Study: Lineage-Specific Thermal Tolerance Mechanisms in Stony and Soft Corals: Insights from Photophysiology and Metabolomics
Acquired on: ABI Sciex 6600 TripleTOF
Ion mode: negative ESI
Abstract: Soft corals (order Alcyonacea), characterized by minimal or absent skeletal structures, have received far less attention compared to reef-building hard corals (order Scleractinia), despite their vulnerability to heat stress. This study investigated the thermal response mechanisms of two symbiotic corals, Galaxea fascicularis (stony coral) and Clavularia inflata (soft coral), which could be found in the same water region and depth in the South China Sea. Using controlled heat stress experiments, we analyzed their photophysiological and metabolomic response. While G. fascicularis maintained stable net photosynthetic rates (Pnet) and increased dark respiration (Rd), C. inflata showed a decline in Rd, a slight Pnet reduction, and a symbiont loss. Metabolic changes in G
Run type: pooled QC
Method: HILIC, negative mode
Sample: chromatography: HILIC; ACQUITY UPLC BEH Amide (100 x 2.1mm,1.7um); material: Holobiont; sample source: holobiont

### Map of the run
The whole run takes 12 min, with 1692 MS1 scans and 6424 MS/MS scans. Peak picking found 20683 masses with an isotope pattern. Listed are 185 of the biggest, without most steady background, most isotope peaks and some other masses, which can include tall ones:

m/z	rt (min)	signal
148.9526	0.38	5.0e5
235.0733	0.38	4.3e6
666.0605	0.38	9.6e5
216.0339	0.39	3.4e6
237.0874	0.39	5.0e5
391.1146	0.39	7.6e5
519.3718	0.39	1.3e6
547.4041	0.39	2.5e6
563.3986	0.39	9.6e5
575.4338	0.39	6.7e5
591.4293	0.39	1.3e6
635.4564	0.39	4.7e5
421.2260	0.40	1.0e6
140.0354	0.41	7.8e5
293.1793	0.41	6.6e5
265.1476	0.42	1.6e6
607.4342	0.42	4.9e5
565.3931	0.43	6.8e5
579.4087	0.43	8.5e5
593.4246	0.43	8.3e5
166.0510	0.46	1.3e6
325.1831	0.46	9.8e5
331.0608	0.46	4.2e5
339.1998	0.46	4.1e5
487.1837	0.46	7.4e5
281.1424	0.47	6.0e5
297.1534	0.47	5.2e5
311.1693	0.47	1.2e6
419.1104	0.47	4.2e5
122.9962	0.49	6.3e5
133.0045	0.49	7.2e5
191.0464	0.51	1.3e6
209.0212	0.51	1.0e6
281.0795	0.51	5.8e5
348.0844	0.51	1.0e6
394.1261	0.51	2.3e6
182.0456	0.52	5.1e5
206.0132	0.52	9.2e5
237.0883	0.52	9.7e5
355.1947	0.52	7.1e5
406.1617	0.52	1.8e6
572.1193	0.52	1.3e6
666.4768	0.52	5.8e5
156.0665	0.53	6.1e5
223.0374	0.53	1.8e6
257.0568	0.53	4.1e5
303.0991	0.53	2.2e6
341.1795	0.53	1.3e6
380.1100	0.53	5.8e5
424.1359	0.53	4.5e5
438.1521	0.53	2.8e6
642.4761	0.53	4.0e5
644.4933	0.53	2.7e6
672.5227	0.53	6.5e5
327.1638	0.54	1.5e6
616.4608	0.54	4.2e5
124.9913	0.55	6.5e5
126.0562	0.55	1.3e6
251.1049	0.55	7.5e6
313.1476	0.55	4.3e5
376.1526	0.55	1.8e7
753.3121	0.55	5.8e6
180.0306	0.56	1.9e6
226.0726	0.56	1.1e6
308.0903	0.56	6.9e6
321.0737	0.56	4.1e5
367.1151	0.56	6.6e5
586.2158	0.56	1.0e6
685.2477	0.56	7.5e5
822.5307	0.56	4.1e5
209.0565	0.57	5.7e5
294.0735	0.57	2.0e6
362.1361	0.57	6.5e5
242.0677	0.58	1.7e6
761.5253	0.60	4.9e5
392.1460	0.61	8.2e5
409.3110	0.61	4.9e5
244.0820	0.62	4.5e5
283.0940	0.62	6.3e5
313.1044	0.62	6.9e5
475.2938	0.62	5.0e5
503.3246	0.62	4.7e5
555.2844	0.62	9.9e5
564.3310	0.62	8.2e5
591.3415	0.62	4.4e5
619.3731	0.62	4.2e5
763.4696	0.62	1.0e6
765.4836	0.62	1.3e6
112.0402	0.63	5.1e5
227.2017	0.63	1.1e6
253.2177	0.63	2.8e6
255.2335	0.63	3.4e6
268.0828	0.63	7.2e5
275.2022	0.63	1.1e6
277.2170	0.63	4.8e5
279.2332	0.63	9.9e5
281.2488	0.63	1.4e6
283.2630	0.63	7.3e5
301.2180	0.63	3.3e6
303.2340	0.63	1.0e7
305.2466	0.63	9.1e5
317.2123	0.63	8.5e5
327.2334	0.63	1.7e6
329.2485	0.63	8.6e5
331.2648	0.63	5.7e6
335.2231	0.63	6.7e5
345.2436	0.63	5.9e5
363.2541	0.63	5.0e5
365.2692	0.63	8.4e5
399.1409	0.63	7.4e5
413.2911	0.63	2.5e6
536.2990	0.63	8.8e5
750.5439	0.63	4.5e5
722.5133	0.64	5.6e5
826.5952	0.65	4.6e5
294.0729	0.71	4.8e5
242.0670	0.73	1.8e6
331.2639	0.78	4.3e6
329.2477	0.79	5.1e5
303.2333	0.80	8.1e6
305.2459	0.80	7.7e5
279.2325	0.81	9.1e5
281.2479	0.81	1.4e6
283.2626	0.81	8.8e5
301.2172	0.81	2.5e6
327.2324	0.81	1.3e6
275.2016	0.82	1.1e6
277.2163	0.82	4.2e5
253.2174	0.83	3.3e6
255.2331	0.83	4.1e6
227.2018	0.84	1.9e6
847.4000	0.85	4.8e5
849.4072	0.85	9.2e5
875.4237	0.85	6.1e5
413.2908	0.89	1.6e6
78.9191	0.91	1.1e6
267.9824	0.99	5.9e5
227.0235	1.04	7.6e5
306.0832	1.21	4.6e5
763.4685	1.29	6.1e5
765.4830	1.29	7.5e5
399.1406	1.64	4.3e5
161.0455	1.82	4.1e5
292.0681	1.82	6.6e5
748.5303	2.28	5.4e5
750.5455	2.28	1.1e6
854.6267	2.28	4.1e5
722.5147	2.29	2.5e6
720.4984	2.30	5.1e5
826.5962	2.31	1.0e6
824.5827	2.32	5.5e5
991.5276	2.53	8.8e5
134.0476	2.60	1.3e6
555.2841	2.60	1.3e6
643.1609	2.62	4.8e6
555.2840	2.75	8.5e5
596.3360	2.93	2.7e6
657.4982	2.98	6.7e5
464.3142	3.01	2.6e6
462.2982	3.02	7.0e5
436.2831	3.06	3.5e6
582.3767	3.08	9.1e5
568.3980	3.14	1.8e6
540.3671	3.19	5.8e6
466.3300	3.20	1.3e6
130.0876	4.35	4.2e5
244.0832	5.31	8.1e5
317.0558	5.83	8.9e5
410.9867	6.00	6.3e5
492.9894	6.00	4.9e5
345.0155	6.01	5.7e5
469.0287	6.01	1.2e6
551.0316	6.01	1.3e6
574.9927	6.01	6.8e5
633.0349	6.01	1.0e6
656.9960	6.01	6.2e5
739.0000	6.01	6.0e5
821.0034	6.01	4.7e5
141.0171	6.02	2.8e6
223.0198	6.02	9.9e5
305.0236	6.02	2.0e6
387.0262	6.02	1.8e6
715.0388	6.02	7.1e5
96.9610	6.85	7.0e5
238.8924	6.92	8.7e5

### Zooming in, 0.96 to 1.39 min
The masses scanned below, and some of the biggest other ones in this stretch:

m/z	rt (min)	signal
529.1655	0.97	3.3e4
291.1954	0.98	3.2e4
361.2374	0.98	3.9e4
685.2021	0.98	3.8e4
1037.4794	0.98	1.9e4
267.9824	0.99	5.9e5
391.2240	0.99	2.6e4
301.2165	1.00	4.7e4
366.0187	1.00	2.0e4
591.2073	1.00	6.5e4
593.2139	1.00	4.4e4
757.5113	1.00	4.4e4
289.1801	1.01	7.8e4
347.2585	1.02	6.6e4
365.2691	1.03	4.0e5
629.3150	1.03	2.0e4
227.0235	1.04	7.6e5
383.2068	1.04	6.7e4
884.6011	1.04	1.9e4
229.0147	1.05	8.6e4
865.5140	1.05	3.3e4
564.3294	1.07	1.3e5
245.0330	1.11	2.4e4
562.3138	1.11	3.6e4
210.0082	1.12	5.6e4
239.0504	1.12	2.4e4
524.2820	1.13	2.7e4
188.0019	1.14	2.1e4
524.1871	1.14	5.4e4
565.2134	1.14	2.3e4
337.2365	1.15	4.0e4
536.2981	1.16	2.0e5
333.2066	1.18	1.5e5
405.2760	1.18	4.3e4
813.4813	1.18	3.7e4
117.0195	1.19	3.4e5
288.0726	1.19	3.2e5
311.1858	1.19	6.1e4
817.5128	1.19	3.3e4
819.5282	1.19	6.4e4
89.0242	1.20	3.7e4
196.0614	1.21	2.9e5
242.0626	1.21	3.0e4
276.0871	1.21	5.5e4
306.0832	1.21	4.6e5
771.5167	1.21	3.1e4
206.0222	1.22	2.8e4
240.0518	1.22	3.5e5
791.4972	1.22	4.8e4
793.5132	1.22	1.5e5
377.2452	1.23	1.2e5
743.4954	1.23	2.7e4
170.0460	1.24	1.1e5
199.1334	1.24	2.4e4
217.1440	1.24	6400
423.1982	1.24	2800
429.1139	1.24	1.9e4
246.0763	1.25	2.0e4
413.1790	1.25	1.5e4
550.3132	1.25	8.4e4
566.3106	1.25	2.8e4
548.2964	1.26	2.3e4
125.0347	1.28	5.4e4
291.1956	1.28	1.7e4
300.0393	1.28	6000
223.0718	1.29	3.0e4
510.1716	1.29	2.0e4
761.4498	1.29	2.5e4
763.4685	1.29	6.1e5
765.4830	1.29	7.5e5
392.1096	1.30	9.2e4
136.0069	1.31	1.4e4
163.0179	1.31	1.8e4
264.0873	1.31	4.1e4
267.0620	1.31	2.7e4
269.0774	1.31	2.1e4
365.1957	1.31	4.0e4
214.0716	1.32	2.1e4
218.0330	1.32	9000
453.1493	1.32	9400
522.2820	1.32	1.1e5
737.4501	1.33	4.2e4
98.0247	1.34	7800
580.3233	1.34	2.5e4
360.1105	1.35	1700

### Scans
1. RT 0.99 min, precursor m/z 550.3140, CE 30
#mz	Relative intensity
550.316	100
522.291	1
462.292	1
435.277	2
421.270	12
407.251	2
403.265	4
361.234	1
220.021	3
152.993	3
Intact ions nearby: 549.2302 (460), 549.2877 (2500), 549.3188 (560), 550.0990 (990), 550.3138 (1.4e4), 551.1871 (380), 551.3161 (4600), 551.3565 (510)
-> Best ion formula, uncertain: C26H49NO9P-. Confidence 0.51.
Assigned peaks: m/z 220.021 C3H11NO8P-; m/z 421.270 C21H42O6P- loss of C5H7NO3; m/z 435.277 C25H39O6-; m/z 550.316 C26H49NO9P- (precursor)

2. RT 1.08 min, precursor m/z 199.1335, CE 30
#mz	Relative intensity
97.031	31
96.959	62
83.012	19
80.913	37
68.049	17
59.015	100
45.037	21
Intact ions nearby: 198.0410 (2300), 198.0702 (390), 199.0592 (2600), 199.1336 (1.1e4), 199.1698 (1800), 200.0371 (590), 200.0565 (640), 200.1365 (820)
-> Best ion formula, uncertain: C11H19O3-. Much of the strong signal is not assigned to this ion.

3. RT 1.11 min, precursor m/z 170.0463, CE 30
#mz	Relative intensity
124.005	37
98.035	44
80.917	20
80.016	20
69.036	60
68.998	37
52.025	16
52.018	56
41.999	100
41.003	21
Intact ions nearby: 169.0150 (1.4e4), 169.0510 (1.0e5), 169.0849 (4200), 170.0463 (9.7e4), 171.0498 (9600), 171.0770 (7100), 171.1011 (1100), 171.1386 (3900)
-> Best ion formula, uncertain: C7H8NO4-. Confidence 0.52.
Structure candidates, most likely first: CCOC(=O)C(C#N)C(=O)CO as [M-H]- (in silico) 0.07; Ethyl cyanoacrylate, C=C(C#N)C(=O)OCC as [M+HCOO]- 0.05; not listed 0.88
Assigned peaks: m/z 41.003 C2HO- loss of C5H7NO3; m/z 41.999 CNO- loss of C6H8O3; m/z 52.018 C3H2N- loss of C4H6O4; m/z 68.998 C3HO2- loss of C4H7NO2; m/z 69.036 C4H5O- loss of C3H3NO3; m/z 80.016 C4H2NO- loss of C3H6O3

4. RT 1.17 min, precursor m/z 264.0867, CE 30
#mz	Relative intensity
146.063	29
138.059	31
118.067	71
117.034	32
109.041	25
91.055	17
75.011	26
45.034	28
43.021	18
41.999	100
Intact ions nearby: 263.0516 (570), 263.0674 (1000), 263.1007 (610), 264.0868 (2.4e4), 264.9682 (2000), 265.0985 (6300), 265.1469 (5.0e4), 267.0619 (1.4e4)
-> Tentatively 2-[(2-ethoxy-2-oxoacetyl)amino]-3-phenylpropanoic acid, CCOC(=O)C(=O)NC(Cc1ccccc1)C(=O)O (C13H15NO5, [M-H]-). Confidence 0.59. Likely class: Carboxylic acids and derivatives.
Structure candidates for C13H15NO5 [M-H]-, most likely first: 2-[(2-ethoxy-2-oxoacetyl)amino]-3-phenylpropanoic acid, CCOC(=O)C(=O)NC(Cc1ccccc1)C(=O)O 0.59; CCOC(=O)C(Cc1ccccc1)NC(=O)C(=O)O (in silico) 0.03; not listed 0.38
Assigned peaks: m/z 41.999 CNO-; m/z 45.034 C2H5O-; m/z 91.055 C7H7- loss of C6H7NO5; m/z 117.034 C8H5O- loss of C5H9NO4; m/z 118.067 C8H8N- loss of C5H6O5

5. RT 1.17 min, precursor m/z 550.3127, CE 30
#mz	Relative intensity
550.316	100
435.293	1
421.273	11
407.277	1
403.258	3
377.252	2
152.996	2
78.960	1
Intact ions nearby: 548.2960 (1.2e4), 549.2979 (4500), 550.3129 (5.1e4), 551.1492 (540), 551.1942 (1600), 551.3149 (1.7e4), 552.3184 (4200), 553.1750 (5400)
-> Best ion formula, uncertain: C26H49NO9P-. Confidence 0.51.
Assigned peaks: m/z 78.960 O3P-; m/z 152.996 C3H6O5P-; m/z 403.258 C21H40O5P- loss of C5H9NO4; m/z 407.277 C24H39O5-; m/z 421.273 C21H42O6P- loss of C5H7NO3; m/z 550.316 C26H49NO9P- (precursor)

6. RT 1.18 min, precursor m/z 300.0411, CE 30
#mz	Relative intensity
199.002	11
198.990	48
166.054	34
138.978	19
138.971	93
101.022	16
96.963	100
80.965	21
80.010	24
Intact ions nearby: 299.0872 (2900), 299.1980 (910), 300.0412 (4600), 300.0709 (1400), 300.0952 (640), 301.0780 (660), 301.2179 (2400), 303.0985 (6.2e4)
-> Composition C8H14NO9S-; not identified further. Confidence 1.00. Likely class: Organooxygen compounds.
Assigned peaks: m/z 80.965 HO3S-; m/z 138.971 C2H3O5S- loss of C6H11NO4; m/z 166.054 C5H12NO3S- loss of C3H2O6

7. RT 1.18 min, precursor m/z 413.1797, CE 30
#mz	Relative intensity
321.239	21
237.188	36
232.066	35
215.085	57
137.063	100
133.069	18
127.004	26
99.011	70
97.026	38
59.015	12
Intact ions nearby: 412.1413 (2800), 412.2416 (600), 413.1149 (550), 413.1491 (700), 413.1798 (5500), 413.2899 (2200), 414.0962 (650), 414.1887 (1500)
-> By mass alone: 127.004 C5H3O4-, 59.015 C2H3O2-. Formula: undetermined. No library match.

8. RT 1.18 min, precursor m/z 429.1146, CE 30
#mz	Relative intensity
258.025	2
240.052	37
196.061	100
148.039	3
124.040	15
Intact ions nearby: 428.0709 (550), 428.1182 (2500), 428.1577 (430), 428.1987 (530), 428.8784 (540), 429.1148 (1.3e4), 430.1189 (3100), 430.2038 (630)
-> Formula candidates: C17H21N2O11- 0.60. Assuming C17H21N2O11-: fragment formulas: 240.052 C10H10NO6-, 196.061 C9H10NO4-, 124.040 C6H6NO2-. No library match.

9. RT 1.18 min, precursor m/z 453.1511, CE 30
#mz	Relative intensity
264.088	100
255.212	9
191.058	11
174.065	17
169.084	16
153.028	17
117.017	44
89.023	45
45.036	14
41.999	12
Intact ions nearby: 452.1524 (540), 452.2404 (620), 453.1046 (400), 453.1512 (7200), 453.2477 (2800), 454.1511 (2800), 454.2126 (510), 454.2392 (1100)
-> By mass alone: 89.023 C3H5O3-, 45.036 C2H5O-. Commonly read as 89.023 (lactate), though other structures fit. Formula: undetermined. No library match.

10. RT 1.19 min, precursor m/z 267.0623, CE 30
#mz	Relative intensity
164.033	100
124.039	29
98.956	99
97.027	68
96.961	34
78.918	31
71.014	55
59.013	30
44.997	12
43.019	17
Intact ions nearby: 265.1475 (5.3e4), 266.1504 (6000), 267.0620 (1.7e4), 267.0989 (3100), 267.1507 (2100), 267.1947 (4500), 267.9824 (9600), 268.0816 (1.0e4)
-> By mass alone: 71.014 C3H3O2-, 59.013 C2H3O2-, 43.019 C2H3O-. Formula: undetermined. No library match.

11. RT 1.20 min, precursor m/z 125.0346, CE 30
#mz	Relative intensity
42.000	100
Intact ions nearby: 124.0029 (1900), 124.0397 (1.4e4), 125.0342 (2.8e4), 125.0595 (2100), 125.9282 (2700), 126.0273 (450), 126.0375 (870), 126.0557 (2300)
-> Best ion formula, uncertain: C5H5N2O2-. This scan alone may not settle the call. Confidence 0.90.
Structure candidates for C5H6N2O2 [M-H]-, most likely first: Thymine, Cc1cnc(O)nc1O 0.17; not listed 0.83
Assigned peaks: m/z 42.000 CNO- loss of C4H5NO

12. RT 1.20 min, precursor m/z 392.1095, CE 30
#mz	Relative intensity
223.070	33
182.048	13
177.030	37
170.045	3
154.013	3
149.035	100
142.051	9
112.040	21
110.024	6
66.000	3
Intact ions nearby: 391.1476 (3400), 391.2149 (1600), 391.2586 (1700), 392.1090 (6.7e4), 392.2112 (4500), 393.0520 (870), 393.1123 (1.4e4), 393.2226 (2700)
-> Formula candidates: C17H18N3O8- 0.69. The first would be C17H19N3O8 as [M-H]-. Assuming C17H18N3O8-: assigned product ions: 177.030 C8H5N2O3-, 149.035 C7H5N2O2-, 142.051 C6H8NO3-, 112.040 C5H6NO2-, 110.024 C5H4NO2-. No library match.

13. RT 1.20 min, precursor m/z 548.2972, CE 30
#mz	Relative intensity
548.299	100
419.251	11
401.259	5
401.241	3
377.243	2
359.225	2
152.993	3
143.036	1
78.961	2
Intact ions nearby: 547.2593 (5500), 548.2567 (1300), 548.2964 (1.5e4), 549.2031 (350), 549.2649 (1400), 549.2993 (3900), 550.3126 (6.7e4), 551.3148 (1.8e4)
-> Losses from the precursor: C5H7NO3 to 419.251. Formula candidates: C28H42N3O8- 0.11. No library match.

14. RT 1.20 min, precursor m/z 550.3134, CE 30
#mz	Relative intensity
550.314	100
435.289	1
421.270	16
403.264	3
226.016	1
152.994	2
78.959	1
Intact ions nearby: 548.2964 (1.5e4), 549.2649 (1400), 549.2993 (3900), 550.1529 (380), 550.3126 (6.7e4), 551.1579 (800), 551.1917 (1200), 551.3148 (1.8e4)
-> A weak lead: PS O-20:1, C26H50NO9P, [M-H]-. Confidence 0.50.
Assigned peaks: m/z 78.959 O3P-; m/z 421.270 C21H42O6P- loss of C5H7NO3; m/z 435.289 C22H44O6P- loss of C4H5NO3; m/z 550.314 C26H49NO9P- (precursor)

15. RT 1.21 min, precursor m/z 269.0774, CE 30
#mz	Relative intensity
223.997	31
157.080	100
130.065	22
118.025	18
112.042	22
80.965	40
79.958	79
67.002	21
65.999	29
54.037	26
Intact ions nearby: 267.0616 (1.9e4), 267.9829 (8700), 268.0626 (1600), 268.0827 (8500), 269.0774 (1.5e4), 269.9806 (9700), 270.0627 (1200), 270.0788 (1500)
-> Losses from the precursor: C8H13NO5 to 65.999. Formula: undetermined. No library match.

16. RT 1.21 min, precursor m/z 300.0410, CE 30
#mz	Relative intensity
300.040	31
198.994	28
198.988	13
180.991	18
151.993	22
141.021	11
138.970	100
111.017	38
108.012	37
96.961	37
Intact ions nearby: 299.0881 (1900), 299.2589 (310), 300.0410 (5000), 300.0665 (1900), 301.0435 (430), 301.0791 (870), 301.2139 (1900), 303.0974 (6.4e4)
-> Ion C8H14NO9S-, likely [M-H]- of C8H15NO9S; structure open. Confidence 0.79.
Structure candidates for C8H15NO9S [M-H]-, most likely first: N-Acetylglucosamine 6-sulfate, CC(=O)NC1C(O)OC(COS(=O)(=O)O)C(O)C1O 0.38; CC(=O)NC1C(O)OC(CO)C(OS(=O)(=O)O)C1O 0.04; not listed 0.58
Assigned peaks: m/z 96.961 HO4S-; m/z 108.012 C2H6NO2S- loss of C6H8O7; m/z 138.970 C2H3O5S- loss of C6H11NO4; m/z 141.021 C3H9O4S- loss of C5H5NO5; m/z 300.040 C8H14NO9S- (precursor)

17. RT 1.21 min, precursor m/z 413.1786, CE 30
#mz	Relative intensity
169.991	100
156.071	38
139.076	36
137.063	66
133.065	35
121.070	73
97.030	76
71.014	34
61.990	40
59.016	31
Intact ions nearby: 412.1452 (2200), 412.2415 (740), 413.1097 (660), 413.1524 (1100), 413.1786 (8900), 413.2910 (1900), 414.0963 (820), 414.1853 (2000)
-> By mass alone: 97.030 C5H5O2-, 71.014 C3H3O2-. Formula: undetermined. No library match.

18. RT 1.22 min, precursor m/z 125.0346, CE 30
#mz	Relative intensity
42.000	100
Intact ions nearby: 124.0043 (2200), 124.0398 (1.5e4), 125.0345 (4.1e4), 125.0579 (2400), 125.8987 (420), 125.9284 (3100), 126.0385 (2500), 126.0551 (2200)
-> Composition C5H5N2O2-; not identified further. This scan alone may not settle the call. Confidence 0.90.
Structure candidates for C5H6N2O2 [M-H]-, most likely first: Thymine, Cc1cnc(O)nc1O 0.17; not listed 0.83
Assigned peaks: m/z 42.000 CNO- loss of C4H5NO

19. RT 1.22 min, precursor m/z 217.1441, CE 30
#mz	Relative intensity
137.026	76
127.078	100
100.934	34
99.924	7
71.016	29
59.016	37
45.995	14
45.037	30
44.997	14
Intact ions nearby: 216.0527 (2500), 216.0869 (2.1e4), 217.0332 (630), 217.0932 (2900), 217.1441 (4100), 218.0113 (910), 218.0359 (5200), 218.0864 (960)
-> Composition C11H21O4-; not identified further. This scan alone may not settle the call. Much of the strong signal is not assigned to this ion. The spectrum may be mixed.

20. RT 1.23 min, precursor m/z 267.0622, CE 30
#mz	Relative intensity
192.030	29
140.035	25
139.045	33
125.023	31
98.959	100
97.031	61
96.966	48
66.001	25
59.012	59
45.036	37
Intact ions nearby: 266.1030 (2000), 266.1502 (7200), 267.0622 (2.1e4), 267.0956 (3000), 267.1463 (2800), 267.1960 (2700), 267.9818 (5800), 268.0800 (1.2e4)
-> Losses from the precursor: C2H5NO2 to 192.030. By mass alone: 97.031 C5H5O2-, 45.036 C2H5O-. Formula: undetermined. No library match.

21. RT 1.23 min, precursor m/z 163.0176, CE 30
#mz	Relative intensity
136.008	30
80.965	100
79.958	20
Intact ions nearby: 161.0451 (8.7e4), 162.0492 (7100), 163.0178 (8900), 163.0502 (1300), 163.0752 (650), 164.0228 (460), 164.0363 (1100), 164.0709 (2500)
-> Ion C4H7N2O3S-, likely [M-H]- of C4H8N2O3S; structure open. Confidence 1.00.
Structure candidates for C4H8N2O3S [M-H]-, most likely first: 2-(cyanomethylamino)ethanesulfonic acid, N#CCNCCS(=O)(=O)O 0.24; N#CC(N)CCS(=O)(=O)O (in silico) 0.04; not listed 0.72
Assigned peaks: m/z 80.965 HO3S- loss of C4H6N2; m/z 136.008 C3H6NO3S- loss of HCN

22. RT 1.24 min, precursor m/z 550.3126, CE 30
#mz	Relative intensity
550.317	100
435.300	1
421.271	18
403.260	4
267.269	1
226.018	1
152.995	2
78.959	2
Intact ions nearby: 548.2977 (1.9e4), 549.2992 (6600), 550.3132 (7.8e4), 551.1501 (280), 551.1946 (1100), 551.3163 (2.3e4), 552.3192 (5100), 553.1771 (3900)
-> A weak lead: PS O-20:1, C26H50NO9P, [M-H]-. Confidence 0.50.
Assigned peaks: m/z 78.959 O3P-; m/z 152.995 C3H6O5P-; m/z 403.260 C21H40O5P- loss of C5H9NO4; m/z 421.271 C21H42O6P- loss of C5H7NO3; m/z 550.317 C26H49NO9P- (precursor)

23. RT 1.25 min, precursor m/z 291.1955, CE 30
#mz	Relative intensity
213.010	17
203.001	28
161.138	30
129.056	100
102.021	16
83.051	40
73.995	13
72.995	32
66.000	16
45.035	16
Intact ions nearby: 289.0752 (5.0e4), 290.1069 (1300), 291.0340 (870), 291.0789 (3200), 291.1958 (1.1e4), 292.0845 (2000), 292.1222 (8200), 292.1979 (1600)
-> Composition C18H27O3-; not identified further. This scan alone may not settle the call. Much of the strong signal is not assigned to this ion.

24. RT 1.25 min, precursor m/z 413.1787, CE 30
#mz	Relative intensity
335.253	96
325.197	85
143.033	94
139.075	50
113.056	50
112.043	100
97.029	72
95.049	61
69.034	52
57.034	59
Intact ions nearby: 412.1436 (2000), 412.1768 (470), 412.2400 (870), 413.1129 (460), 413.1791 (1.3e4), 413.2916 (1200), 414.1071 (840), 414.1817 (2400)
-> By mass alone: 57.034 C3H5O-. Formula: undetermined. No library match.

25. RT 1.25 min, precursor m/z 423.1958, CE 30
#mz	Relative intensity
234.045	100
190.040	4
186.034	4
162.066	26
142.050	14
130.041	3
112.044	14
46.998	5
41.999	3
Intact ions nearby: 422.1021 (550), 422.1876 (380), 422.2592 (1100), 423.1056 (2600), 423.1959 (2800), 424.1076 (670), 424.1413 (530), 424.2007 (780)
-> Best ion formula, uncertain: C20H30F3O6-. Another ion of the same compound would help confirm this. Much of the strong signal is not assigned to this ion. The spectrum may be mixed.

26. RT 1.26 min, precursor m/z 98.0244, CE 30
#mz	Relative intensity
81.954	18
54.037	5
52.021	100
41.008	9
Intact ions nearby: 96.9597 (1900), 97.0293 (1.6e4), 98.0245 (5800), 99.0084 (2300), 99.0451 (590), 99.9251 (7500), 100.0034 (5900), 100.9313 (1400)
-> Best ion formula, uncertain: C4H4NO2-.

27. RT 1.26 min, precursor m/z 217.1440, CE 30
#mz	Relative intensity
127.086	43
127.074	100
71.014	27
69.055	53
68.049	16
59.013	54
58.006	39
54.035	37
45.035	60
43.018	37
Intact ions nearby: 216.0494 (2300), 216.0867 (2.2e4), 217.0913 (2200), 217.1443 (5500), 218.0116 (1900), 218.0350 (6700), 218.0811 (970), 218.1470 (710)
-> Best ion formula, uncertain: C11H21O4-.

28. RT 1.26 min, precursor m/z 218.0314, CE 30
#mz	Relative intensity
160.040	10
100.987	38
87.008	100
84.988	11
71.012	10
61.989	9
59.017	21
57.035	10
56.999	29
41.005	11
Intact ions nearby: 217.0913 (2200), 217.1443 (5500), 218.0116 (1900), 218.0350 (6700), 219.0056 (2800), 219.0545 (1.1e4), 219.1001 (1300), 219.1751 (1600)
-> Ion C7H8NO7-, likely [M+HCOO]- of C6H7NO5; structure open. Another ion of the same compound would help confirm this. Confidence 0.78.
Assigned peaks: m/z 41.005 C2HO- loss of C5H7NO6; m/z 56.999 C2HO2- loss of C5H7NO5; m/z 57.035 C3H5O- loss of C4H3NO6; m/z 87.008 C3H3O3- loss of C4H5NO4; m/z 100.987 C3HO4- loss of C4H7NO3

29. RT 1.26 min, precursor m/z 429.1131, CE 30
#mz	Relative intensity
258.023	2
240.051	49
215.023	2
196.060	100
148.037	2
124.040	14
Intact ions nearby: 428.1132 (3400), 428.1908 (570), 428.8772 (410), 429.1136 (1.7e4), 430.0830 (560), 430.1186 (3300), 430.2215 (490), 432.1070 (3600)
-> Formula candidates: C17H21N2O11- 0.41; C21H21N2O6S- 0.12. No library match.

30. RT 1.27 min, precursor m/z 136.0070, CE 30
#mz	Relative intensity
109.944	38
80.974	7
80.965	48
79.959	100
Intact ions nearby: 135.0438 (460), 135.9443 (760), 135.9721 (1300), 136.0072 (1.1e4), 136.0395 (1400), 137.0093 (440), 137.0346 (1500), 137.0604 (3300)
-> Appears at about the same time as scan 21, which has this ion among its fragments, so it may be a piece broken off in the ion source. From this scan alone: Ion C3H6NO3S-, likely [M-H]- of C3H7NO3S; structure open. Confidence 0.98.
Structure candidates for C3H7NO3S [M-H]-, most likely first: 3-iminopropane-1-sulfonic acid, N=CCCS(=O)(=O)O 0.21; 1-aminocyclopropane-1-sulfonic acid, NC1(S(=O)(=O)O)CC1 0.14; 1-aminoprop-2-ene-1-sulfonic acid, C=CC(N)S(=O)(=O)O 0.05; not listed 0.60
Assigned peaks: m/z 80.965 HO3S- loss of C3H5N

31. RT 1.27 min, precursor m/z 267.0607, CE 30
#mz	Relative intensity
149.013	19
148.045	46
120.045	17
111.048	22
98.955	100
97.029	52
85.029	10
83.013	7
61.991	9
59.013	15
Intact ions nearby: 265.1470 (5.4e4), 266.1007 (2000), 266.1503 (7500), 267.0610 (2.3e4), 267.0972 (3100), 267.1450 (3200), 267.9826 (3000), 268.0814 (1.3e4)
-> By mass alone: 85.029 C4H5O2-, 59.013 C2H3O2-. Formula: undetermined. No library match.

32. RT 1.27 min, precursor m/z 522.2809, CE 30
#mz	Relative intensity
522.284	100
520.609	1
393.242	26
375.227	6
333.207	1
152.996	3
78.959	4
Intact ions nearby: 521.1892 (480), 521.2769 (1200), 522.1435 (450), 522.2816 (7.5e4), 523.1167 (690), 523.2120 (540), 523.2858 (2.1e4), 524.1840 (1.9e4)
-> Formula candidates: C24H45NO9P- 0.21. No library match.

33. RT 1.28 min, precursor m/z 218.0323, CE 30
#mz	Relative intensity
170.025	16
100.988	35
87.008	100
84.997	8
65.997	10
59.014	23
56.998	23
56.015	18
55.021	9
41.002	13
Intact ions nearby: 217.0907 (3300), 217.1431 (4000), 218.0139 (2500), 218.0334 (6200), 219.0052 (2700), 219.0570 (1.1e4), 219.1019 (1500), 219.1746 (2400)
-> Best ion formula, uncertain: C7H8NO7-. Another ion of the same compound would help confirm this. Confidence 0.77.
Assigned peaks: m/z 41.002 C2HO- loss of C5H7NO6; m/z 56.015 C2H2NO- loss of C5H6O6; m/z 56.998 C2HO2- loss of C5H7NO5; m/z 59.014 C2H3O2- loss of C5H5NO5; m/z 65.997 C3NO- loss of C4H8O6; m/z 87.008 C3H3O3- loss of C4H5NO4; m/z 100.988 C3HO4- loss of C4H7NO3

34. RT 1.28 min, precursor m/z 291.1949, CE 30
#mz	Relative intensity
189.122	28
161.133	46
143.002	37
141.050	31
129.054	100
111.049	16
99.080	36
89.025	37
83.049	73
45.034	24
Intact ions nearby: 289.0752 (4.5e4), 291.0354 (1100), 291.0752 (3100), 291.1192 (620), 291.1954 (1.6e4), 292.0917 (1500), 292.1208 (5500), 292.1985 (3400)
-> A weak lead: FA 18:4;O, C18H28O3, [M-H]-. This scan alone may not settle the call. Confidence 0.57.
Assigned peaks: m/z 45.034 C2H5O-; m/z 83.049 C5H7O-; m/z 89.025 C3H5O3-; m/z 99.080 C6H11O- loss of C12H16O2; m/z 129.054 C6H9O3- loss of C12H18; m/z 161.133 C12H17- loss of C6H10O3

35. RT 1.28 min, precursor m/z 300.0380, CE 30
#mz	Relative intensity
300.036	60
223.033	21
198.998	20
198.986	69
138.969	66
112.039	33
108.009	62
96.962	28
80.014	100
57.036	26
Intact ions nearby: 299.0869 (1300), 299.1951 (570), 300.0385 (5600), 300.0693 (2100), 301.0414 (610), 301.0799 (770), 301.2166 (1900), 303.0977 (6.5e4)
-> Best ion formula, uncertain: C8H14NO9S-. Confidence 0.63.
Assigned peaks: m/z 57.036 C3H5O-; m/z 80.014 C4H2NO-; m/z 112.039 C5H6NO2- loss of C3H8O7S; m/z 138.969 C2H3O5S- loss of C6H11NO4; m/z 300.036 C8H14NO9S- (precursor)

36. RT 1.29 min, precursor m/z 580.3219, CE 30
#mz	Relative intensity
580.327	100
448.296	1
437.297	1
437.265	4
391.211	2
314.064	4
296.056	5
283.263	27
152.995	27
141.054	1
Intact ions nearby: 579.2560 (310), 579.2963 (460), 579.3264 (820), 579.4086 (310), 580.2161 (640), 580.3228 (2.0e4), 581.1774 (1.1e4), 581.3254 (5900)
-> Best ion formula, uncertain: C27H51NO10P-. Confidence 0.54.
Structure candidates for C27H52NO10P [M-H]-, most likely first: CCCCCCCCCCCCCCCCCC(=O)OCC(O)COP(=O)(O)OCC(NC(=O)CC)C(=O)O 0.07; CCCCCCCCCCCCCCCCCC(=O)OCC(O)COP(=O)(O)OCCNC(=O)CCC(=O)O (in silico) 0.03; not listed 0.90
Assigned peaks: m/z 141.054 C7H9O3-; m/z 152.995 C3H6O5P-; m/z 283.263 C18H35O2-; m/z 391.211 C15H36O9P- loss of C12H15NO; m/z 437.265 C21H42O7P- loss of C6H9NO3; m/z 580.327 C27H51NO10P- (precursor)

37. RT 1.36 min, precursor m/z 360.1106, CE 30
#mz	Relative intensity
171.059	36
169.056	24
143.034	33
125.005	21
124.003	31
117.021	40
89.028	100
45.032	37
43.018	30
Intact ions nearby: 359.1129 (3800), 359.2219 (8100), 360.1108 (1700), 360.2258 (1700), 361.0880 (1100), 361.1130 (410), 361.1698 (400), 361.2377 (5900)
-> Ion C13H23NNaO7S-, likely [M-H+HCOONa]- of C12H23NO5S; structure open. Another ion of the same compound would help confirm this. Confidence 0.80. The spectrum may be mixed.
Assigned peaks: m/z 43.018 C2H3O-; m/z 143.034 C6H7O4-

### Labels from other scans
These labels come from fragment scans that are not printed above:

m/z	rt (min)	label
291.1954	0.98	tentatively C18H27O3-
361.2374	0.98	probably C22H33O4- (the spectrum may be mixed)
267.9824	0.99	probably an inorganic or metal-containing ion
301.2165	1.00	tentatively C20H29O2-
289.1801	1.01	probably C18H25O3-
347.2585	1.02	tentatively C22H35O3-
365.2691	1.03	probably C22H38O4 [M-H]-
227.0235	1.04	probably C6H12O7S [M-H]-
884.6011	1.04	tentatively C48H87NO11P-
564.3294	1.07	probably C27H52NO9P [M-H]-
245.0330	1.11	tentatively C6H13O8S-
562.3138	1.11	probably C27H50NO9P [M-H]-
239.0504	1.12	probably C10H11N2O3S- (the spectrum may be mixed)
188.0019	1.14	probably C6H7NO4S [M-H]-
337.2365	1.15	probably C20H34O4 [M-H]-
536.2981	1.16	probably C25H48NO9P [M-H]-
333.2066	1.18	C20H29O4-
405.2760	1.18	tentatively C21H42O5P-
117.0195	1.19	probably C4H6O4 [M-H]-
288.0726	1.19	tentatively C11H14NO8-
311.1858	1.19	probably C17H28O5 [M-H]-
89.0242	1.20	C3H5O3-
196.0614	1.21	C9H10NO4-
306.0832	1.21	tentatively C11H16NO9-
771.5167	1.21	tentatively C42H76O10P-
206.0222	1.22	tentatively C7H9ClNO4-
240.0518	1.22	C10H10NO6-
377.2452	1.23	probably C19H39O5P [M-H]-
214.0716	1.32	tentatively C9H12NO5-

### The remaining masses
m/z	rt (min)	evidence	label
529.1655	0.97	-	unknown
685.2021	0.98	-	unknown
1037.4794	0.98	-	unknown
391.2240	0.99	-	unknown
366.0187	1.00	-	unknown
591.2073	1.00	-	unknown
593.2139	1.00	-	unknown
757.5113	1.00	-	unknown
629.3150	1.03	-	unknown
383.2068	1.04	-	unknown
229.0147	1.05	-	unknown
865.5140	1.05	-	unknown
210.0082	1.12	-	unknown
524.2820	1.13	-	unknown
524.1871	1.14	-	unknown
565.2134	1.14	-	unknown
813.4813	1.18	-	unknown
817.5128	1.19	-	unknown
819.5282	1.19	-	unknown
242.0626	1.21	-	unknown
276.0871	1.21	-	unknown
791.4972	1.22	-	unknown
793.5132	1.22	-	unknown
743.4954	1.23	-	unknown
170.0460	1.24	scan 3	tentatively C7H8NO4-
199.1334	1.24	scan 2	tentatively C11H19O3- (the spectrum may be mixed)
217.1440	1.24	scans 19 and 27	probably C11H21O4- (the spectrum may be mixed)
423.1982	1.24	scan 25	tentatively C20H30F3O6- (the spectrum may be mixed)
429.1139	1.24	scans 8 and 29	unknown
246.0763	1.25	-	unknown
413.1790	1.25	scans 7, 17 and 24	unknown
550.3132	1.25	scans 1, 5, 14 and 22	tentatively PS O-20:1, C26H50NO9P [M-H]-
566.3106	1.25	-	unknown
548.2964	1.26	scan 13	unknown
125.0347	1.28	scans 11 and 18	tentatively C5H5N2O2-
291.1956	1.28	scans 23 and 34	tentatively FA 18:4;O, C18H28O3 [M-H]-
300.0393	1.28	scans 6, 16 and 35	probably C8H15NO9S [M-H]-
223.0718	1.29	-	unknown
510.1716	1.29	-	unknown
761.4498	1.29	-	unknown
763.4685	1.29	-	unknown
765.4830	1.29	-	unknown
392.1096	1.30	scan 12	unknown
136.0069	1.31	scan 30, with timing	C3H6NO3S-, probably an in-source fragment of the molecule that gives 163.0179 (C4H8N2O3S)
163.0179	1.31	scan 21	probably C4H8N2O3S [M-H]-
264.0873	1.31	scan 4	tentatively 2-[(2-ethoxy-2-oxoacetyl)amino]-3-phenylpropanoic acid, C13H15NO5 [M-H]-
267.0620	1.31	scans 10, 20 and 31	unknown
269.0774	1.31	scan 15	unknown
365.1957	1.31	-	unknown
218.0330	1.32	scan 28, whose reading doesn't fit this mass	unknown
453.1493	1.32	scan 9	unknown
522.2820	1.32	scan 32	unknown
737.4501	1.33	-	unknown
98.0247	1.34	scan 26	tentatively C4H4NO2-
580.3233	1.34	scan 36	tentatively C27H51NO10P-
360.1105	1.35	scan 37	probably C12H23NO5S [M-H+HCOONa]- (the spectrum may be mixed)

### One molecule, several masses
- At 1.31 min, 2 masses probably come from one molecule, C4H8N2O3S: 163.0179 [M-H]- and 136.0069 fragment.